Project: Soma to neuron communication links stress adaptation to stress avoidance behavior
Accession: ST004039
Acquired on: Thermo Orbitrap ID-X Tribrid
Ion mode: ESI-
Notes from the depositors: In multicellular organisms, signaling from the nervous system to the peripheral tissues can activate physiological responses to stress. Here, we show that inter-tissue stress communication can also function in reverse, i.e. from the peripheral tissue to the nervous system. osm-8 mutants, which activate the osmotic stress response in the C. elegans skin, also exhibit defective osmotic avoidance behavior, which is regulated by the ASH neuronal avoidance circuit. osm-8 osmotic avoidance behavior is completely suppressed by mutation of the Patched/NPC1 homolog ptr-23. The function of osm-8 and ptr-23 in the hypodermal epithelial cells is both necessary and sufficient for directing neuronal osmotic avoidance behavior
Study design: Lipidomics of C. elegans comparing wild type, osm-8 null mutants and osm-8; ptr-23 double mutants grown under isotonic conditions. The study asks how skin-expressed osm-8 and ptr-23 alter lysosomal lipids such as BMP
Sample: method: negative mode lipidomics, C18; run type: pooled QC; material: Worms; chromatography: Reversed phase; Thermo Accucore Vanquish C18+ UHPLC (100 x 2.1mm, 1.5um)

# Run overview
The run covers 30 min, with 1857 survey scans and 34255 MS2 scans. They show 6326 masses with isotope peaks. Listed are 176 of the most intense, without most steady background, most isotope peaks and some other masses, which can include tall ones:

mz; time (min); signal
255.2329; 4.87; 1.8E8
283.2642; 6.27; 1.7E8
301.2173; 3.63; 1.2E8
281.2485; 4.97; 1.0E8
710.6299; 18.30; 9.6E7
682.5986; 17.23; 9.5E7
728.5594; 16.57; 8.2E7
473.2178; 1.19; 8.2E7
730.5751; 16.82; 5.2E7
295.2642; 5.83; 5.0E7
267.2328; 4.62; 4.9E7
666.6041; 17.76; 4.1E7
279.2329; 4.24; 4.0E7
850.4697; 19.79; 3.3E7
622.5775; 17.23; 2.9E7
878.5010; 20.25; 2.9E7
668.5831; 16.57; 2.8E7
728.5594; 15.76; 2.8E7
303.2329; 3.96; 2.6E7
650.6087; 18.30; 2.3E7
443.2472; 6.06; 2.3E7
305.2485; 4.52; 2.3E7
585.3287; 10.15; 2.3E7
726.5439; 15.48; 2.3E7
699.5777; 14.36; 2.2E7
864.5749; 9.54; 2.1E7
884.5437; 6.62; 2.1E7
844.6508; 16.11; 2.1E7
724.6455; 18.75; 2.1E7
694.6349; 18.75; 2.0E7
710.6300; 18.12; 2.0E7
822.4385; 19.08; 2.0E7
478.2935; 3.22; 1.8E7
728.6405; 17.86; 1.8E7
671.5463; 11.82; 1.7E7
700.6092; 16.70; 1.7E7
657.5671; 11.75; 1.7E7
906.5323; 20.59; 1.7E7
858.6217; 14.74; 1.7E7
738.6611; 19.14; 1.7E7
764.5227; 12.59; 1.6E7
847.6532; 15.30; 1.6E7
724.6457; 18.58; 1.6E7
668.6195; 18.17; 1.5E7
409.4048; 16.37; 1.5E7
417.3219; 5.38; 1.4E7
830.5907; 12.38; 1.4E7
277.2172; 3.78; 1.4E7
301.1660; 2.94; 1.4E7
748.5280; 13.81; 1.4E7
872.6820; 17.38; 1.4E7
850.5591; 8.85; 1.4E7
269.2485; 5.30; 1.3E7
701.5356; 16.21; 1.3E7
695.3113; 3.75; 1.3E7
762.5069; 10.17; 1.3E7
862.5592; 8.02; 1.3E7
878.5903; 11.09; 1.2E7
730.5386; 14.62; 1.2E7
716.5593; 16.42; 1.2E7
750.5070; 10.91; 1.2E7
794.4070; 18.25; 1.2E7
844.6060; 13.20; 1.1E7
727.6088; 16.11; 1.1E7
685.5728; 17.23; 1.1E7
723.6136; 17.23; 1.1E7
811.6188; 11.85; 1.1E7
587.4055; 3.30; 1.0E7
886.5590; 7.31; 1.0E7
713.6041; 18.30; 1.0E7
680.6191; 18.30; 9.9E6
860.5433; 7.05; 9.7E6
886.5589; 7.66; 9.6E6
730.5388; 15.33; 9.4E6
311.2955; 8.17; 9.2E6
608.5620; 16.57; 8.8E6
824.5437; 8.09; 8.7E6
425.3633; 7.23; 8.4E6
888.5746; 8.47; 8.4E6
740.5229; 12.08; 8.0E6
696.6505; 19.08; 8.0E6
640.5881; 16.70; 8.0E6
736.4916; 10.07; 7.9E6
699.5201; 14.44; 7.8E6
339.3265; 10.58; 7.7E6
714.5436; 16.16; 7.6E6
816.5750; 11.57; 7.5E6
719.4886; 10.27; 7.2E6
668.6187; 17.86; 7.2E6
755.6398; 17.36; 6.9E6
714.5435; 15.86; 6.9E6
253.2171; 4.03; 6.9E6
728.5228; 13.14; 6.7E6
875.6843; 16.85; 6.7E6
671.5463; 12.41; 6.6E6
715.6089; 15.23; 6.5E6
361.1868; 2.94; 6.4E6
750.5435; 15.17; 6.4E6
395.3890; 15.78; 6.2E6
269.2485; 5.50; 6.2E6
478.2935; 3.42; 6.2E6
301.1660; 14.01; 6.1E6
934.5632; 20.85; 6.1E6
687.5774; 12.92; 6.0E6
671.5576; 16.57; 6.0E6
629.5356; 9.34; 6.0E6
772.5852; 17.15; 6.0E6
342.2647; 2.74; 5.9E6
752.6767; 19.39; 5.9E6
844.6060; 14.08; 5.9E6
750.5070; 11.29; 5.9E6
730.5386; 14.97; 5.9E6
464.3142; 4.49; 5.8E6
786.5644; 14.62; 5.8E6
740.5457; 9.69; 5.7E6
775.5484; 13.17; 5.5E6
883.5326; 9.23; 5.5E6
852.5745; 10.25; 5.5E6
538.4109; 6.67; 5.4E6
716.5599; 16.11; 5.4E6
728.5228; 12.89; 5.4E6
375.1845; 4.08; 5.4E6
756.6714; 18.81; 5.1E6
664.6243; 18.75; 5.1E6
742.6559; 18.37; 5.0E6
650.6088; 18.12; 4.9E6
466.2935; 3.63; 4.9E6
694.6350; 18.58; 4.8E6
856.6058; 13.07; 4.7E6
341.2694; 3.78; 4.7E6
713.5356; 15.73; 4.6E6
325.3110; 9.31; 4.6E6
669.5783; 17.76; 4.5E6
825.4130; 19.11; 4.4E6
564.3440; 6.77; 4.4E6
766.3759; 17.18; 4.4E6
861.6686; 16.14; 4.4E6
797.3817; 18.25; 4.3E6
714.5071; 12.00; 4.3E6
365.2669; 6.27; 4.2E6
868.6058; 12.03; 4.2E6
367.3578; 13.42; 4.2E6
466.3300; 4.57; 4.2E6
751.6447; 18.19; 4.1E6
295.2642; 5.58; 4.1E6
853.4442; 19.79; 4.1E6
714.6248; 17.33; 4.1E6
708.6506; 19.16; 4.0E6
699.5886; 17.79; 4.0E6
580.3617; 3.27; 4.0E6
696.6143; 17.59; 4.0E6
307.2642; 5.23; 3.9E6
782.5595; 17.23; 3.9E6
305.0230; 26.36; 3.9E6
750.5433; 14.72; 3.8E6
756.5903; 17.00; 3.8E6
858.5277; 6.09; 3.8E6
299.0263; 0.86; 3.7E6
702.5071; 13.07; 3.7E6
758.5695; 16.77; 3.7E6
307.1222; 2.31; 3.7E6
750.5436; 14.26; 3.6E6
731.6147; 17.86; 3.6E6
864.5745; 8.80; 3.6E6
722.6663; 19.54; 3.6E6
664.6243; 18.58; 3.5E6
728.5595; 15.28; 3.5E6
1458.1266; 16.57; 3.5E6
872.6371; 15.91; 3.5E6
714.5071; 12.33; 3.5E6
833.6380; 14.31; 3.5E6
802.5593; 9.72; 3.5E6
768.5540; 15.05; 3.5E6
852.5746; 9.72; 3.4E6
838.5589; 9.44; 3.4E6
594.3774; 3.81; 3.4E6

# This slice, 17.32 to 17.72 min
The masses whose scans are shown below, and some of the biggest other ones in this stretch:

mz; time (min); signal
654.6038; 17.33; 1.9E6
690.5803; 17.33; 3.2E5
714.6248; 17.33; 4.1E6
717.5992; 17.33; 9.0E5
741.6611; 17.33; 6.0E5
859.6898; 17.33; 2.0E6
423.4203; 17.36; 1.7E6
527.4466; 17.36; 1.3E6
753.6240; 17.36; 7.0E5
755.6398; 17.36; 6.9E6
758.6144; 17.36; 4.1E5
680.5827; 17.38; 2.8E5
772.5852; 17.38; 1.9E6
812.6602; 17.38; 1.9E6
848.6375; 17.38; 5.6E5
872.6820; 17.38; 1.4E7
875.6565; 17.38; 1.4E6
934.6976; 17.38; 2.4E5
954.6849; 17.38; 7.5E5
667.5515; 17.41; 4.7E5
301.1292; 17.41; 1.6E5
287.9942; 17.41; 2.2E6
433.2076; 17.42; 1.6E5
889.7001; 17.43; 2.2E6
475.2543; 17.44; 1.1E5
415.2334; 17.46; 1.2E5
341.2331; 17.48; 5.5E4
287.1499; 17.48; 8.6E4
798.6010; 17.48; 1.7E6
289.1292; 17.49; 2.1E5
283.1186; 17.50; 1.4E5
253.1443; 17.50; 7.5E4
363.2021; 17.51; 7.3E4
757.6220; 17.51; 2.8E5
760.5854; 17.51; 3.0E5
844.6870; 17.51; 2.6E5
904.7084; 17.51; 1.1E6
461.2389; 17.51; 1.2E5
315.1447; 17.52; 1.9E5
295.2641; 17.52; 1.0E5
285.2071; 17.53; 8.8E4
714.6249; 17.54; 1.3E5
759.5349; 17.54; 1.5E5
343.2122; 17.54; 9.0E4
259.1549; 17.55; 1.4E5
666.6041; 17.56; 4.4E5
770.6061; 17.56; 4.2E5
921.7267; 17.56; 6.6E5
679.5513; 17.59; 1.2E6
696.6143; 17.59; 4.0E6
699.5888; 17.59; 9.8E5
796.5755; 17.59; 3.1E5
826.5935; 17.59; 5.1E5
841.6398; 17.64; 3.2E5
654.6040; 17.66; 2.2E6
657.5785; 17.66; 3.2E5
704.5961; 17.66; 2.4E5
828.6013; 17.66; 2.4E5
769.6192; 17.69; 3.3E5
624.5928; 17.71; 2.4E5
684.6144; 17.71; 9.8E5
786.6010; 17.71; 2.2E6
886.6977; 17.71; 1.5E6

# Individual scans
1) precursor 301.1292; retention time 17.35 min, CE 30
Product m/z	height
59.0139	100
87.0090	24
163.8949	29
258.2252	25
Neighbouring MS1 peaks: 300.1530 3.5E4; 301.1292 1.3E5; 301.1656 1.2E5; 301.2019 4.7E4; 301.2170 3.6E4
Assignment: Tentative composition C14H21O7-. The spectrum may be mixed.
Peak assignments:
- 87.0090 C3H3O3-
- 59.0139 C2H3O2-

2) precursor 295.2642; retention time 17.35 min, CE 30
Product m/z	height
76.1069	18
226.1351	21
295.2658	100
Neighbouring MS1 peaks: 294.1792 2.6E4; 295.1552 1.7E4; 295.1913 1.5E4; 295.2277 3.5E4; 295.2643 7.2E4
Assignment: Ion formula C19H35O2-; adduct and structure open. Possibly formed in the source. The spectrum may be mixed.

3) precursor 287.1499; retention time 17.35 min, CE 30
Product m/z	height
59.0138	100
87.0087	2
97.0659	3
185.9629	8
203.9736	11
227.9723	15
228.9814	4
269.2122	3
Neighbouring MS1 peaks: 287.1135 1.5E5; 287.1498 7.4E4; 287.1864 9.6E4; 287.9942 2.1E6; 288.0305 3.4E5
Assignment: Tentative composition C14H23O6-. The spectrum may be mixed.
Peak assignments:
- 59.0138 C2H3O2-

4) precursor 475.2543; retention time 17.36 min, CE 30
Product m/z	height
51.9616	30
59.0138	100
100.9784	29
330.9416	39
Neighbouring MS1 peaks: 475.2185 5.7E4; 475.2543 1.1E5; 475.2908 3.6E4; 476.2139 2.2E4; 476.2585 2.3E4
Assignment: Tentative composition C23H39O10-. A better scan would help confirm this. The spectrum may be mixed.
Peak assignments:
- 59.0138 C2H3O2-

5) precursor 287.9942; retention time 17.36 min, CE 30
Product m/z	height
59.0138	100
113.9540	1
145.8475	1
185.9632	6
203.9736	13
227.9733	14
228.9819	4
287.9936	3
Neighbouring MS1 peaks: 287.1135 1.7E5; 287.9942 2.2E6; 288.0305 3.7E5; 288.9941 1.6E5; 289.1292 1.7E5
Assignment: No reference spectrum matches. Tentative formulas, best first: C8H8N3O5P2- 0.67; C6H11NO8PS- 0.24. The first would be C8H9N3O5P2 as [M-H]-. Assuming C8H8N3O5P2-: assigned product ions: 227.9733 C6H4N3O3P2-, 203.9736 C4H4N3O3P2-, 59.0138 C2H3O2-. Losses from the precursor: C2H4O2 to 227.9733.

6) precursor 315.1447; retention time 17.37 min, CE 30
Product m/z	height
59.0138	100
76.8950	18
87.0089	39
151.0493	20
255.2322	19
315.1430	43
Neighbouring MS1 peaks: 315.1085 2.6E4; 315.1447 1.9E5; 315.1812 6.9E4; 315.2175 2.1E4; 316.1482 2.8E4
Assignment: Tentative composition C15H23O7-.
Peak assignments:
- 315.1430 C15H23O7- precursor
- 87.0089 C3H3O3-
- 59.0138 C2H3O2-

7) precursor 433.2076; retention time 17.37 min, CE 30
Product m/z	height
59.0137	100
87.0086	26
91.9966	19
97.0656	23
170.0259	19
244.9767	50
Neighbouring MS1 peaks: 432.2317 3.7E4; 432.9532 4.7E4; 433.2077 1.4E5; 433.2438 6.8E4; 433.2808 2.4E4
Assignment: Tentative composition C20H33O10-. A better scan would help confirm this. The spectrum may be mixed.
Peak assignments:
- 97.0656 C6H9O-
- 87.0086 C3H3O3-
- 59.0137 C2H3O2-

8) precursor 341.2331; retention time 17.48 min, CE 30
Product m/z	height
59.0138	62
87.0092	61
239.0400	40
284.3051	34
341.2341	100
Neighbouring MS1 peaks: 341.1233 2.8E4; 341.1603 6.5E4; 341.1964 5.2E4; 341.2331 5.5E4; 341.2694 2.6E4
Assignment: Ion formula C19H33O5-; adduct and structure open.
Peak assignments:
- 341.2341 C19H33O5- precursor
- 87.0092 C3H3O3-
- 59.0138 C2H3O2-

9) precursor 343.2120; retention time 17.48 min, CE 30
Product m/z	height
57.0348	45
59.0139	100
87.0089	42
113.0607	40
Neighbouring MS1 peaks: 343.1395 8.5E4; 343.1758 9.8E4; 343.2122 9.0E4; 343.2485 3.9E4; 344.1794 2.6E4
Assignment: Ion formula C18H31O6-; adduct and structure open.
Peak assignments:
- 113.0607 C6H9O2-
- 87.0089 C3H3O3-
- 59.0139 C2H3O2-
- 57.0348 C3H5O-

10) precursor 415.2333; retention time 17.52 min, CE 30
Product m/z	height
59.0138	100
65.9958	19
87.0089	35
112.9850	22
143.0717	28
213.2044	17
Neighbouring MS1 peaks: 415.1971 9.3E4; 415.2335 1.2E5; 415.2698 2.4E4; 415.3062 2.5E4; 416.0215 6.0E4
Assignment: Ion formula C21H35O8-; adduct and structure open.
Peak assignments:
- 143.0717 C7H11O3-
- 87.0089 C3H3O3-
- 59.0138 C2H3O2-

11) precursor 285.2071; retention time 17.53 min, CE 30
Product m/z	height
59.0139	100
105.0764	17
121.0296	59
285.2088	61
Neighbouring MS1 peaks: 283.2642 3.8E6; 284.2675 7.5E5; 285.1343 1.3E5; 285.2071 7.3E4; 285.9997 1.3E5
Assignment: Ion formula C16H29O4-; adduct and structure open.
Peak assignments:
- 285.2088 C16H29O4- precursor
- 121.0296 C7H5O2-
- 59.0139 C2H3O2-

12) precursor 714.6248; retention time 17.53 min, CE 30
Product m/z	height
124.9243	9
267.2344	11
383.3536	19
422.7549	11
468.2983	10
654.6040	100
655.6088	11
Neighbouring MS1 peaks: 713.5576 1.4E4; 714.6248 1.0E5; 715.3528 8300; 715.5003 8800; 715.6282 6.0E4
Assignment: Ion formula C42H84NO7-; adduct and structure open.
Peak assignments:
- 654.6040 C40H80NO5- (loss of C2H4O2)
- 383.3536 C24H47O3-

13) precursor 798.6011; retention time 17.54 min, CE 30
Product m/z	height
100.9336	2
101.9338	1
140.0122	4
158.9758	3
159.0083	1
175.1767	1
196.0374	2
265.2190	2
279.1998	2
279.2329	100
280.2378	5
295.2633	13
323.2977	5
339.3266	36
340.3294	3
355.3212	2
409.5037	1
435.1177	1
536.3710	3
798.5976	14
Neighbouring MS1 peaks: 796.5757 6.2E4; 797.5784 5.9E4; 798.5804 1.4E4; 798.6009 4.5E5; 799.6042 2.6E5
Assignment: Lipid: PE 18:2_22:0 (C45H86NO8P, [M-H]-). Double-bond positions are not determined.
Peak assignments:
- 798.5976 C45H85NO8P- precursor
- 339.3266 C22H43O2-
- 295.2633 C19H35O2-
- 279.2329 C18H31O2-
- 140.0122 C2H7NO4P-

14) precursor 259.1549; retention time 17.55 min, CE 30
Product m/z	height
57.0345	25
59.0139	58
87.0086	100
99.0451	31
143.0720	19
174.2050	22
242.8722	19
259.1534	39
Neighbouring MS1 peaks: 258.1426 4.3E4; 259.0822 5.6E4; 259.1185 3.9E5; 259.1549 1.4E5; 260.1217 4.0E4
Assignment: Ion formula C13H23O5-; adduct and structure open.
Peak assignments:
- 259.1534 C13H23O5- precursor
- 143.0720 C7H11O3- (loss of C6H12O2)
- 99.0451 C5H7O2- (loss of C8H16O3)
- 87.0086 C3H3O3- (loss of C10H20O2)
- 59.0139 C2H3O2-
- 57.0345 C3H5O-

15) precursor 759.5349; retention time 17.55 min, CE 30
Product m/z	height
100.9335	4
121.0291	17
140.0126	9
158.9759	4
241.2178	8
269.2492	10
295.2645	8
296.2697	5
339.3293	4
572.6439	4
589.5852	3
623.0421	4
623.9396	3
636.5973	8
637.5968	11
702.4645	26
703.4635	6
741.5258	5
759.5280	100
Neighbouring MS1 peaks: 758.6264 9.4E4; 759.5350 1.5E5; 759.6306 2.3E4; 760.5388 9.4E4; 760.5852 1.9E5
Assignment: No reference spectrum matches. No formula scored well. Losses from the precursor: H2O to 741.5258.

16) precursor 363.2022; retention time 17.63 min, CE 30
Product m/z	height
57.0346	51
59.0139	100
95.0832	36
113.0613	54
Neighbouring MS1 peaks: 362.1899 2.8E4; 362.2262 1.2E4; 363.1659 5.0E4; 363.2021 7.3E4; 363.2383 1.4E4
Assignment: Tentative composition C17H31O8-.
Peak assignments:
- 113.0613 C6H9O2-
- 59.0139 C2H3O2-
- 57.0346 C3H5O-

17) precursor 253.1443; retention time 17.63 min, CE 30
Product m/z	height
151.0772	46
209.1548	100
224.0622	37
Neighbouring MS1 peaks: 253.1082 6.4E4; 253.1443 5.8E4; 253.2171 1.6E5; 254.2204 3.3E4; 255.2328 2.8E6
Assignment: Likely formula C14H22O4 ([M-H]-, ion C14H21O4-). The spectrum may be mixed.
Peak assignments:
- 209.1548 C13H21O2- (loss of CO2)
- 151.0772 C9H11O2- (loss of C5H10O2)
Chance of each structure for C14H22O4 [M-H]-:
- C=C1C(=O)OC(CCCCCCCC)C1C(=O)O (26%)
- 4-methyl-2-octyl-5-oxo-2H-furan-3-carboxylic acid, CCCCCCCCC1OC(=O)C(C)=C1C(=O)O (4%)
- not listed (70%)

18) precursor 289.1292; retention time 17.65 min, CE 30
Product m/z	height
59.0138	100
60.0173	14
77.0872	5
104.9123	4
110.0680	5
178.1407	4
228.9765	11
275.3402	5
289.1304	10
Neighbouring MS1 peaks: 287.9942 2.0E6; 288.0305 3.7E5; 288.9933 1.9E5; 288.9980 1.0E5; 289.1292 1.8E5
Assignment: Tentative composition C13H21O7-. A better scan would help confirm this. The spectrum may be mixed.
Peak assignments:
- 289.1304 C13H21O7- precursor
- 59.0138 C2H3O2-

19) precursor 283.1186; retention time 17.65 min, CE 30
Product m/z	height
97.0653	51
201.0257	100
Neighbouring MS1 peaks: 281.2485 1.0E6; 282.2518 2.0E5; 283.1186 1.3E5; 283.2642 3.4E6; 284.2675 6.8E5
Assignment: Tentative composition C14H19O6-. A better scan would help confirm this. The spectrum may be mixed.

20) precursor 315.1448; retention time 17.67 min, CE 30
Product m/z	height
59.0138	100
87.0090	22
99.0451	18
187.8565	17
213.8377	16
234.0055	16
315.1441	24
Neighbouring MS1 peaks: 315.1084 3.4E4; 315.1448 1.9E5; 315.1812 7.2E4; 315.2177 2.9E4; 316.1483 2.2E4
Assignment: Tentative composition C15H23O7-.
Peak assignments:
- 315.1441 C15H23O7- precursor
- 99.0451 C5H7O2-
- 87.0090 C3H3O3-
- 59.0138 C2H3O2-

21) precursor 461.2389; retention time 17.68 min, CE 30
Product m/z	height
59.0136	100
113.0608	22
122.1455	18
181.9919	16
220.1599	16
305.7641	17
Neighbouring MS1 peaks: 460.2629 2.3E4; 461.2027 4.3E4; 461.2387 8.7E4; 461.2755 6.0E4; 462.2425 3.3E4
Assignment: Tentative composition C22H37O10-. The spectrum may be mixed.
Peak assignments:
- 113.0608 C6H9O2-
- 59.0136 C2H3O2-

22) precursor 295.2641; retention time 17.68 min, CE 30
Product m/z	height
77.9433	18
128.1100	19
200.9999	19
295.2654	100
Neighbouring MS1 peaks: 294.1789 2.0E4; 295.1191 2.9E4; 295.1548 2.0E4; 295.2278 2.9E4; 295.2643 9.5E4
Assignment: Ion formula C19H35O2-; adduct and structure open. Possibly formed in the source.

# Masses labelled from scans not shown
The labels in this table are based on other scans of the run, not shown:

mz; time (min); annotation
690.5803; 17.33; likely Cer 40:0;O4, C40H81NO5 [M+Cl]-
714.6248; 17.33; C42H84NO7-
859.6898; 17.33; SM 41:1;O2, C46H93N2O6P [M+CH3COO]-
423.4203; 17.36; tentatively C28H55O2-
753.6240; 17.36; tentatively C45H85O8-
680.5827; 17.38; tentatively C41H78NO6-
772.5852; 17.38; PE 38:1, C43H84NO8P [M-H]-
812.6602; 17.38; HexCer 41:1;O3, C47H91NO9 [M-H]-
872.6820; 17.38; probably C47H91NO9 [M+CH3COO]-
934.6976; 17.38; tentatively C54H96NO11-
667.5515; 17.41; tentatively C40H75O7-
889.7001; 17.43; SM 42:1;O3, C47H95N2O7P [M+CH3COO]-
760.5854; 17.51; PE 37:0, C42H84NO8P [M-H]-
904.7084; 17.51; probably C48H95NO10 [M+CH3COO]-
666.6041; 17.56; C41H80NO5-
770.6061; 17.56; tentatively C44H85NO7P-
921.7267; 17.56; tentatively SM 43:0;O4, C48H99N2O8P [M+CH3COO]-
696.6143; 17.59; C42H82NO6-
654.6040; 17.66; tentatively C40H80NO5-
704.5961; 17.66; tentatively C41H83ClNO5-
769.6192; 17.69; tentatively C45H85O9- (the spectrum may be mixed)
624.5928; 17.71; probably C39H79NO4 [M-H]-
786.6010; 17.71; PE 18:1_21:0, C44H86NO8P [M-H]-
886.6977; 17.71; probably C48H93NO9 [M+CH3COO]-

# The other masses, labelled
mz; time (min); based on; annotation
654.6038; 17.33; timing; probably [M-H]- of the molecule that gives 690.5803 (likely Cer 40:0;O4)
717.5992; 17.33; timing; probably [M+NO3]- of the molecule that gives 690.5803 (likely Cer 40:0;O4)
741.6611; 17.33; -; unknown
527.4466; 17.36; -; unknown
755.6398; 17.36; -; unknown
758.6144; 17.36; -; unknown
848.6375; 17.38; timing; probably [M+Cl]- of the molecule that gives 812.6602 (HexCer 41:1;O3)
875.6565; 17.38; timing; probably [M+NO3]- of the molecule that gives 812.6602 (HexCer 41:1;O3)
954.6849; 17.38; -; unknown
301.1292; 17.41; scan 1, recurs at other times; tentatively C14H21O7- (the spectrum may be mixed) (perhaps background, or a peak's tail)
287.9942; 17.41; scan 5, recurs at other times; unknown (perhaps background, or a peak's tail)
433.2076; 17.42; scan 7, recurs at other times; tentatively C20H33O10- (the spectrum may be mixed) (perhaps background, or a peak's tail)
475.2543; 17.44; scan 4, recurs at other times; tentatively C23H39O10- (the spectrum may be mixed) (perhaps background, or a peak's tail)
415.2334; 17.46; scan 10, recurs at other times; C21H35O8- (perhaps background, or a peak's tail)
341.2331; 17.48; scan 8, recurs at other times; C19H33O5- (perhaps background, or a peak's tail)
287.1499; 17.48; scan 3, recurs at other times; tentatively C14H23O6- (the spectrum may be mixed) (perhaps background, or a peak's tail)
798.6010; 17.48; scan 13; PE 18:2_22:0, C45H86NO8P [M-H]-
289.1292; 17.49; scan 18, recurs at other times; tentatively C13H21O7- (the spectrum may be mixed) (perhaps background, or a peak's tail)
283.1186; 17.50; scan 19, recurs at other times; tentatively C14H19O6- (the spectrum may be mixed) (perhaps background, or a peak's tail)
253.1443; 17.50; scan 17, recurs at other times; probably C14H22O4 [M-H]- (the spectrum may be mixed) (perhaps background, or a peak's tail)
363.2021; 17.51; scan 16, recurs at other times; tentatively C17H31O8- (perhaps background, or a peak's tail)
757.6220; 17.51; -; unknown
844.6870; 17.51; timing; probably [M-H]- of the molecule that gives 904.7084 (C48H95NO10)
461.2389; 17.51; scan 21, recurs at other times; tentatively C22H37O10- (the spectrum may be mixed) (perhaps background, or a peak's tail)
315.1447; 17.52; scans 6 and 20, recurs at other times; tentatively C15H23O7- (perhaps background, or a peak's tail)
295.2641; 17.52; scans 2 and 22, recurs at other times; probably C19H35O2- (the spectrum may be mixed) (perhaps background, or a peak's tail)
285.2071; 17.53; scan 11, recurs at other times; C16H29O4- (perhaps background, or a peak's tail)
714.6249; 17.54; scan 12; C42H84NO7-
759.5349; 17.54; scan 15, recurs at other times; unknown (perhaps background, or a peak's tail)
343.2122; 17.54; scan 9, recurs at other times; C18H31O6- (perhaps background, or a peak's tail)
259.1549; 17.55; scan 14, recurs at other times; C13H23O5- (perhaps background, or a peak's tail)
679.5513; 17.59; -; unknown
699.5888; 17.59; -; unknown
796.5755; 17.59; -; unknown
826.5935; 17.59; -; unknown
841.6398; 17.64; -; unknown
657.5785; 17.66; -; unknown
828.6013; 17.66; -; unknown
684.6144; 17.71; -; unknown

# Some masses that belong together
- At 17.33 min, 3 masses probably come from one molecule, likely Cer 40:0;O4 (C40H81NO5): 690.5803 [M+Cl]-, 654.6038 [M-H]- and 717.5992 [M+NO3]-.
- At 17.38 min, 3 masses probably come from one molecule, HexCer 41:1;O3 (C47H91NO9): 812.6602 [M-H]-, 848.6375 [M+Cl]- and 875.6565 [M+NO3]-.
- At 17.51 min, 2 masses probably come from one molecule, C48H95NO10: 904.7084 [M+CH3COO]- and 844.6870 [M-H]-.